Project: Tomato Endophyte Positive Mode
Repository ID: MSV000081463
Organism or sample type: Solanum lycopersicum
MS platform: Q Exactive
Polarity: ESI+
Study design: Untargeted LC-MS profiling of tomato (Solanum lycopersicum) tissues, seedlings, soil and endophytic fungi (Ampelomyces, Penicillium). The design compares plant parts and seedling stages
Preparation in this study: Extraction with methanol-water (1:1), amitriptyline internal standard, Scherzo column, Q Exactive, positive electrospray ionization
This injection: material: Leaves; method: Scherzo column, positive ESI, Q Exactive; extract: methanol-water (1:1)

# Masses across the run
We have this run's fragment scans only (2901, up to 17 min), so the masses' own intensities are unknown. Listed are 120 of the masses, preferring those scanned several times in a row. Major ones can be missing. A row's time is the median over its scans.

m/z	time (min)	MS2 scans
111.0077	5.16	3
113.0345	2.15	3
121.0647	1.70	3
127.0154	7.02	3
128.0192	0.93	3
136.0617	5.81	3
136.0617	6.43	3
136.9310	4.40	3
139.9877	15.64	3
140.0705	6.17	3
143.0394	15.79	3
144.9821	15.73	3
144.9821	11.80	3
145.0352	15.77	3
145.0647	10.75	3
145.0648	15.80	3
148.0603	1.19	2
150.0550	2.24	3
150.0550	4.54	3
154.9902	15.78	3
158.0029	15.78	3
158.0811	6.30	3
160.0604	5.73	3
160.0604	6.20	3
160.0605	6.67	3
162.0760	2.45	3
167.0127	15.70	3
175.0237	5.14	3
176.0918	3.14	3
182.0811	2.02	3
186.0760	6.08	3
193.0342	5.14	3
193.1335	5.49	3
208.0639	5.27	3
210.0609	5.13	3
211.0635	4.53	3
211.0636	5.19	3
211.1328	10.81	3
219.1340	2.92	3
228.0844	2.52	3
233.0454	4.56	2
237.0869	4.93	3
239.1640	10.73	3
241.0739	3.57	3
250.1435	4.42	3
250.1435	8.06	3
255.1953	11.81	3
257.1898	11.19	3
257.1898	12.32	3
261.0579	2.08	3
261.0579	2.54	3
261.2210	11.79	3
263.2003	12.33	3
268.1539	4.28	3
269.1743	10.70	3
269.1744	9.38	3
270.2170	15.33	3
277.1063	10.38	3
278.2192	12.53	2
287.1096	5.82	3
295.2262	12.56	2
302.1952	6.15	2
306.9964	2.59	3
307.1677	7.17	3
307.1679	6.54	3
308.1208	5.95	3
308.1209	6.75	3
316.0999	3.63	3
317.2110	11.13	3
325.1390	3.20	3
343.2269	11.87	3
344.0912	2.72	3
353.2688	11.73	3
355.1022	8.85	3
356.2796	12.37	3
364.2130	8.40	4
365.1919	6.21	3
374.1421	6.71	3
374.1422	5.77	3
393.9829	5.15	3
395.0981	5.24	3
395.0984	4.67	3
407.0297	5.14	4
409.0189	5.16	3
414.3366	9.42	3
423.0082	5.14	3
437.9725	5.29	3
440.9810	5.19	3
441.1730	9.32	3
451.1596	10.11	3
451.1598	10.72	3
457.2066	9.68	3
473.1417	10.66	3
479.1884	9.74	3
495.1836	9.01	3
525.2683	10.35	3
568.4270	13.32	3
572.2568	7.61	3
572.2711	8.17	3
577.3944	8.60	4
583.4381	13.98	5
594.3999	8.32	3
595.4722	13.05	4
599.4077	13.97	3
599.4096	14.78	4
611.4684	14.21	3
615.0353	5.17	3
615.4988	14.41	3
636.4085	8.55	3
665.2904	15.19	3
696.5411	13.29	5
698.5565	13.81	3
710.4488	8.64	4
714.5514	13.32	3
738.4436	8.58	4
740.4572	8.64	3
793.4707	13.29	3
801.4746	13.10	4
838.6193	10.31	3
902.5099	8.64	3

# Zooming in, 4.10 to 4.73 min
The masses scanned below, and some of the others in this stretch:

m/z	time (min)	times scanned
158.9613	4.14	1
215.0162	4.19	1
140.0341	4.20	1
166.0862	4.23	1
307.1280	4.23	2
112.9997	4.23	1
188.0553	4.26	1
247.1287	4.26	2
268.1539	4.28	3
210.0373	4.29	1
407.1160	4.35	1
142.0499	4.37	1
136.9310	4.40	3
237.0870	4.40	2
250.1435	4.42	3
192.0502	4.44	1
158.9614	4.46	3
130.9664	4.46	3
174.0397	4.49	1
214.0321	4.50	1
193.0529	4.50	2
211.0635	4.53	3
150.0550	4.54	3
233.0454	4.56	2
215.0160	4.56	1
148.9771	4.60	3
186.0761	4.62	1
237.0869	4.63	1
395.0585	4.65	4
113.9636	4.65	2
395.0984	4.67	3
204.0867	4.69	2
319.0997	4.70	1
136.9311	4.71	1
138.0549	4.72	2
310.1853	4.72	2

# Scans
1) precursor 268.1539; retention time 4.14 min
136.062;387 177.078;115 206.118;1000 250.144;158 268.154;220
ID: Best ion formula, uncertain: C14H22NO4+. (p = 0.67).
Annotated peaks:
177.078 C10H11NO2+•
206.118 C12H16NO2+
250.144 C14H20NO3+
268.154 C14H22NO4+ precursor

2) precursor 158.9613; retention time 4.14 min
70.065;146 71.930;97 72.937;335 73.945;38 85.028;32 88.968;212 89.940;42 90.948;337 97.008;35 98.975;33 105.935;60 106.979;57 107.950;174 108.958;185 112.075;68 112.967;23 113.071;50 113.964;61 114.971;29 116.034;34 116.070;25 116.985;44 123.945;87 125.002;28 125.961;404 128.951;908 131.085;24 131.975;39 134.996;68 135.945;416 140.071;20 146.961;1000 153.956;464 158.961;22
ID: Reads as salt cluster ion. (p = 0.80)

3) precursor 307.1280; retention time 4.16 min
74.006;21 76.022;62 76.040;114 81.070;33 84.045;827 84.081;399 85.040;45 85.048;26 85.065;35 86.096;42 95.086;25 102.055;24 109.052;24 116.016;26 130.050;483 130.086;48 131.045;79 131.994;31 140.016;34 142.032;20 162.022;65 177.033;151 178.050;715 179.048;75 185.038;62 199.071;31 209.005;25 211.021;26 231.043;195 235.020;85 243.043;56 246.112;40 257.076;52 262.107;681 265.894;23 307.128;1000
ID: Candidate ion formulas, none certain: C15H19N2O5+, score 0.28. Losses from the precursor: CH3NO to 262.107. By mass alone: 130.086 C6H12NO2+, 130.050 C5H8NO3+, 86.096 C5H12N+, 85.040 C3H5N2O+, 84.081 C5H10N+, 84.045 C4H6NO+, 76.040 C2H6NO2+. Often a marker: 84.081 (lysine or pipecolate immonium), 84.045 (glutamate or glutamine fragment); isomers are possible.

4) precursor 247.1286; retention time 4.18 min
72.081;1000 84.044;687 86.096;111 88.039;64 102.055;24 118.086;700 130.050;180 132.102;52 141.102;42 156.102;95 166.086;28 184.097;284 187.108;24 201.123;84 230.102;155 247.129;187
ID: [M+H]+ of C10H18N2O5, probably gamma-glutamylvaline, CC(C)C(NC(=O)CCC(N)C(=O)O)C(=O)O. (p = 0.70). Class: Carboxylic acids and derivatives.
Structure candidates for C10H18N2O5 [M+H]+, most likely first:
70% gamma-glutamylvaline, CC(C)C(NC(=O)CCC(N)C(=O)O)C(=O)O
4% 2-amino-5-[[(1S)-1-carboxybutyl]amino]-5-oxopentanoic acid, CCCC(NC(=O)CCC(N)C(=O)O)C(=O)O
26% other
Annotated peaks:
72.081 C4H10N+ valine immonium
84.044 C4H6NO+
86.096 C5H12N+
88.039 C3H6NO2+
118.086 C5H12NO2+
130.050 C5H8NO3+
132.102 C6H14NO2+
141.102 C7H13N2O+
156.102 C8H14NO2+
184.097 C9H14NO3+
201.123 C9H17N2O3+
230.102 C10H16NO5+
247.129 C10H19N2O5+ precursor

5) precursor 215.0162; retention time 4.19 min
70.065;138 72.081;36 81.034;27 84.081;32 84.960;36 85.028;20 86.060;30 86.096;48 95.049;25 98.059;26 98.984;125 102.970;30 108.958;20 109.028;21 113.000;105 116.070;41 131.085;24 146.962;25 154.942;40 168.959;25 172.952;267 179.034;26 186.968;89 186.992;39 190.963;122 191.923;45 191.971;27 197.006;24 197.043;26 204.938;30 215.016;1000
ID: By mass alone: 85.028 C4H5O2+.

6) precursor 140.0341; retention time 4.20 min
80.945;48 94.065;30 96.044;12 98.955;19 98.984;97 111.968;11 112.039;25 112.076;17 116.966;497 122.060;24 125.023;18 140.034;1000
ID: Best ion formula, uncertain: C6H6NO3+.

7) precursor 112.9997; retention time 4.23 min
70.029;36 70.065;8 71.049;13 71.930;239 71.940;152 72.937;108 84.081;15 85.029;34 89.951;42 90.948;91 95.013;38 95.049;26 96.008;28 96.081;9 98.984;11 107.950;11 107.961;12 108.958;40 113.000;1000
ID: Best ion formula, uncertain: CH6O4P+. This scan alone may not settle the call.

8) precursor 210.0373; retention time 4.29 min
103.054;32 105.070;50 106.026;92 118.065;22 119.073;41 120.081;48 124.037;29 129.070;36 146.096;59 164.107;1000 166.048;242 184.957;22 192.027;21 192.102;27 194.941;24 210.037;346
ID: Likely formula C7H9NO5 ([M+Na]+, ion C7H9NNaO5+). Some main peaks are unassigned, so the spectrum may be mixed.

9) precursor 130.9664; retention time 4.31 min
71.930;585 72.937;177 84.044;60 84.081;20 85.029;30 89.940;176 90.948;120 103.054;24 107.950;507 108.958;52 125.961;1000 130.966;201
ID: Reads as inorganic or metal-containing ion. (p = 0.80)

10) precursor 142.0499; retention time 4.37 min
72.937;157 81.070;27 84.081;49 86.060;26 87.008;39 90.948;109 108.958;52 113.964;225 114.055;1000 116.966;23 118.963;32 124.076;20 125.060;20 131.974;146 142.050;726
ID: Best ion formula, uncertain: C6H8NO3+. (p = 0.66).
Annotated peaks:
114.055 C5H8NO2+
142.050 C6H8NO3+ precursor

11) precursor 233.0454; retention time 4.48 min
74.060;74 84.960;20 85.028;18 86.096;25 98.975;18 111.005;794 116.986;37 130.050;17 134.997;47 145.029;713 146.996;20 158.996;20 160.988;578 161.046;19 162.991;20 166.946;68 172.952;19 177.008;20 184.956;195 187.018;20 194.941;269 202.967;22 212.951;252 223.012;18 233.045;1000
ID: Best ion formula, uncertain: C7H14NaO5S+. (p = 0.58).
Annotated peaks:
111.005 C3H4NaO3+
145.029 C4H10NaO2S+
160.988 C3H6NaO4S+
233.045 C7H14NaO5S+ precursor

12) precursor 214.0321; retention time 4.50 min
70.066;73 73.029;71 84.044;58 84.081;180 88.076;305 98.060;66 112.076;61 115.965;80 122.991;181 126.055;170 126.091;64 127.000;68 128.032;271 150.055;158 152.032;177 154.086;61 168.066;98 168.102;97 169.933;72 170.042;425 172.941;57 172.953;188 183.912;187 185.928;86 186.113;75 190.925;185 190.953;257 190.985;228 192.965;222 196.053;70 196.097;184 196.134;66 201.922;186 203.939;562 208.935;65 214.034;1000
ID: Likely formula C6H9NO6 ([M+Na]+, ion C6H9NNaO6+).

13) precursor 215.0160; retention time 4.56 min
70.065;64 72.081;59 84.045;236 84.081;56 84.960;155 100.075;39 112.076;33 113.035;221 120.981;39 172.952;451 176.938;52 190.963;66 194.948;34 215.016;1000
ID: Reads as inorganic or metal-containing ion. (p = 0.80)

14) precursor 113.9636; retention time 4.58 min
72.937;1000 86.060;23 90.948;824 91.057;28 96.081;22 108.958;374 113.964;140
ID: Probably not a sample metabolite as such: iron adduct ion, FeC2H4NO+. (p = 0.97)

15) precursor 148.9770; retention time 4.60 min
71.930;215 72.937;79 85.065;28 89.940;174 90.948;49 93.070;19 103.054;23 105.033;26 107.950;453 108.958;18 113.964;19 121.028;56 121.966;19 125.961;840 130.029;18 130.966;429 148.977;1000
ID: Probably not a sample metabolite as such: iron adduct ion, FeC2H7NO3+. (p = 0.97)

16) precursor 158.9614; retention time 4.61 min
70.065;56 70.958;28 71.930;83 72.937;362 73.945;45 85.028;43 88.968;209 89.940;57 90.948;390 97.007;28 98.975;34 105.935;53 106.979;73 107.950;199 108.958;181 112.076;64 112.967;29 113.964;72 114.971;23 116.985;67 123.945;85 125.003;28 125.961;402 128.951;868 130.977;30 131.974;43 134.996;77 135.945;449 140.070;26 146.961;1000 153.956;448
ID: Reads as salt cluster ion. (p = 0.80)

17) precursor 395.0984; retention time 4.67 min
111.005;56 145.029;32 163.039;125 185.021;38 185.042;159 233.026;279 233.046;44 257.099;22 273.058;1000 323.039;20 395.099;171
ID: Best ion formula, uncertain: C13H24NaO10S+. This scan alone may not settle the call. (p = 0.71).
Annotated peaks:
111.005 C3H4NaO3+
163.039 C9H7O3+
233.026 C6H10NaO8+
233.046 C7H14NaO5S+
273.058 C9H14NaO8+
395.099 C13H24NaO10S+ precursor

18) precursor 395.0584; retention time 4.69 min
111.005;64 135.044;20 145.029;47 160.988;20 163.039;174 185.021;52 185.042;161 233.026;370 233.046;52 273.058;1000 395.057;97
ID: Best ion formula, uncertain: C15H16NaO11+. This scan alone may not settle the call.

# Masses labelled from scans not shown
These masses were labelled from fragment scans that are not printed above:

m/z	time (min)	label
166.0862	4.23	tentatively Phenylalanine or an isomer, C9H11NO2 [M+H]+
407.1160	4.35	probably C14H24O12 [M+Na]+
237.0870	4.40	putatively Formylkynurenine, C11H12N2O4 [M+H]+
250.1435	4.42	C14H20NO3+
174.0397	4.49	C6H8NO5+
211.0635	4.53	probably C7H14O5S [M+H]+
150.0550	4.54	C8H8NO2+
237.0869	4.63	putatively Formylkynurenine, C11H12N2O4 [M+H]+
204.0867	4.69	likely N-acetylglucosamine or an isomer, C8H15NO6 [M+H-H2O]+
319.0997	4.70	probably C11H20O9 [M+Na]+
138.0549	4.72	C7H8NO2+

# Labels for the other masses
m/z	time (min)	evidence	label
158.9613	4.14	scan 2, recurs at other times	probably a salt cluster ion (perhaps background, or a peak's tail)
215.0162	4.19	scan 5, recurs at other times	unknown (perhaps background, or a peak's tail)
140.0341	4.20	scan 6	tentatively C6H6NO3+
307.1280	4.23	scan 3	unknown
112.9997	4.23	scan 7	tentatively CH6O4P+
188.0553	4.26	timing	probably [M+H]+ of the molecule that gives 210.0373 (C7H9NO5)
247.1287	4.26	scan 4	likely gamma-glutamylvaline, C10H18N2O5 [M+H]+
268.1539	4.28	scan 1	tentatively C14H22NO4+
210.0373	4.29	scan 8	probably C7H9NO5 [M+Na]+ (the spectrum may be mixed)
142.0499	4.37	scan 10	tentatively C6H8NO3+
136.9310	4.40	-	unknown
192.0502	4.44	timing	probably [M+H]+ of the molecule that gives 214.0321 (C6H9NO6)
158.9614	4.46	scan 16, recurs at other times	probably a salt cluster ion (perhaps background, or a peak's tail)
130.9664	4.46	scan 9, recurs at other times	probably an inorganic or metal-containing ion (perhaps background, or a peak's tail)
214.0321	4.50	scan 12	probably C6H9NO6 [M+Na]+
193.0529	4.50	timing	probably [M+H-H2O]+ of the molecule that gives 211.0635 (C7H14O5S)
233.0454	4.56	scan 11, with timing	probably [M+Na]+ of the molecule that gives 211.0635 (C7H14O5S)
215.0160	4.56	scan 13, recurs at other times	probably an inorganic or metal-containing ion (perhaps background, or a peak's tail)
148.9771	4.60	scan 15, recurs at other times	probably an iron adduct ion (perhaps background, or a peak's tail)
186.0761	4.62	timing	probably [M+H-2H2O]+ of the molecule that gives 204.0867 (likely N-acetylglucosamine or an isomer)
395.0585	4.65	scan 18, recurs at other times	tentatively C15H16NaO11+ (perhaps background, or a peak's tail)
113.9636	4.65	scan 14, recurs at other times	probably an iron adduct ion (perhaps background, or a peak's tail)
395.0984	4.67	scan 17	tentatively C13H24NaO10S+
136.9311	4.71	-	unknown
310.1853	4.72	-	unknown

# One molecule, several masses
- At 4.29 min, 2 masses probably come from one molecule, C7H9NO5: 210.0373 [M+Na]+ and 188.0553 [M+H]+.
- At 4.50 min, 2 masses probably come from one molecule, C6H9NO6: 214.0321 [M+Na]+ and 192.0502 [M+H]+.
- At 4.53 min, 3 masses probably come from one molecule, C7H14O5S: 211.0635 [M+H]+, 233.0454 [M+Na]+ and 193.0529 [M+H-H2O]+.
- At 4.69 min, 2 masses probably come from one molecule, likely N-acetylglucosamine or an isomer (C8H15NO6): 204.0867 [M+H-H2O]+ and 186.0761 [M+H-2H2O]+.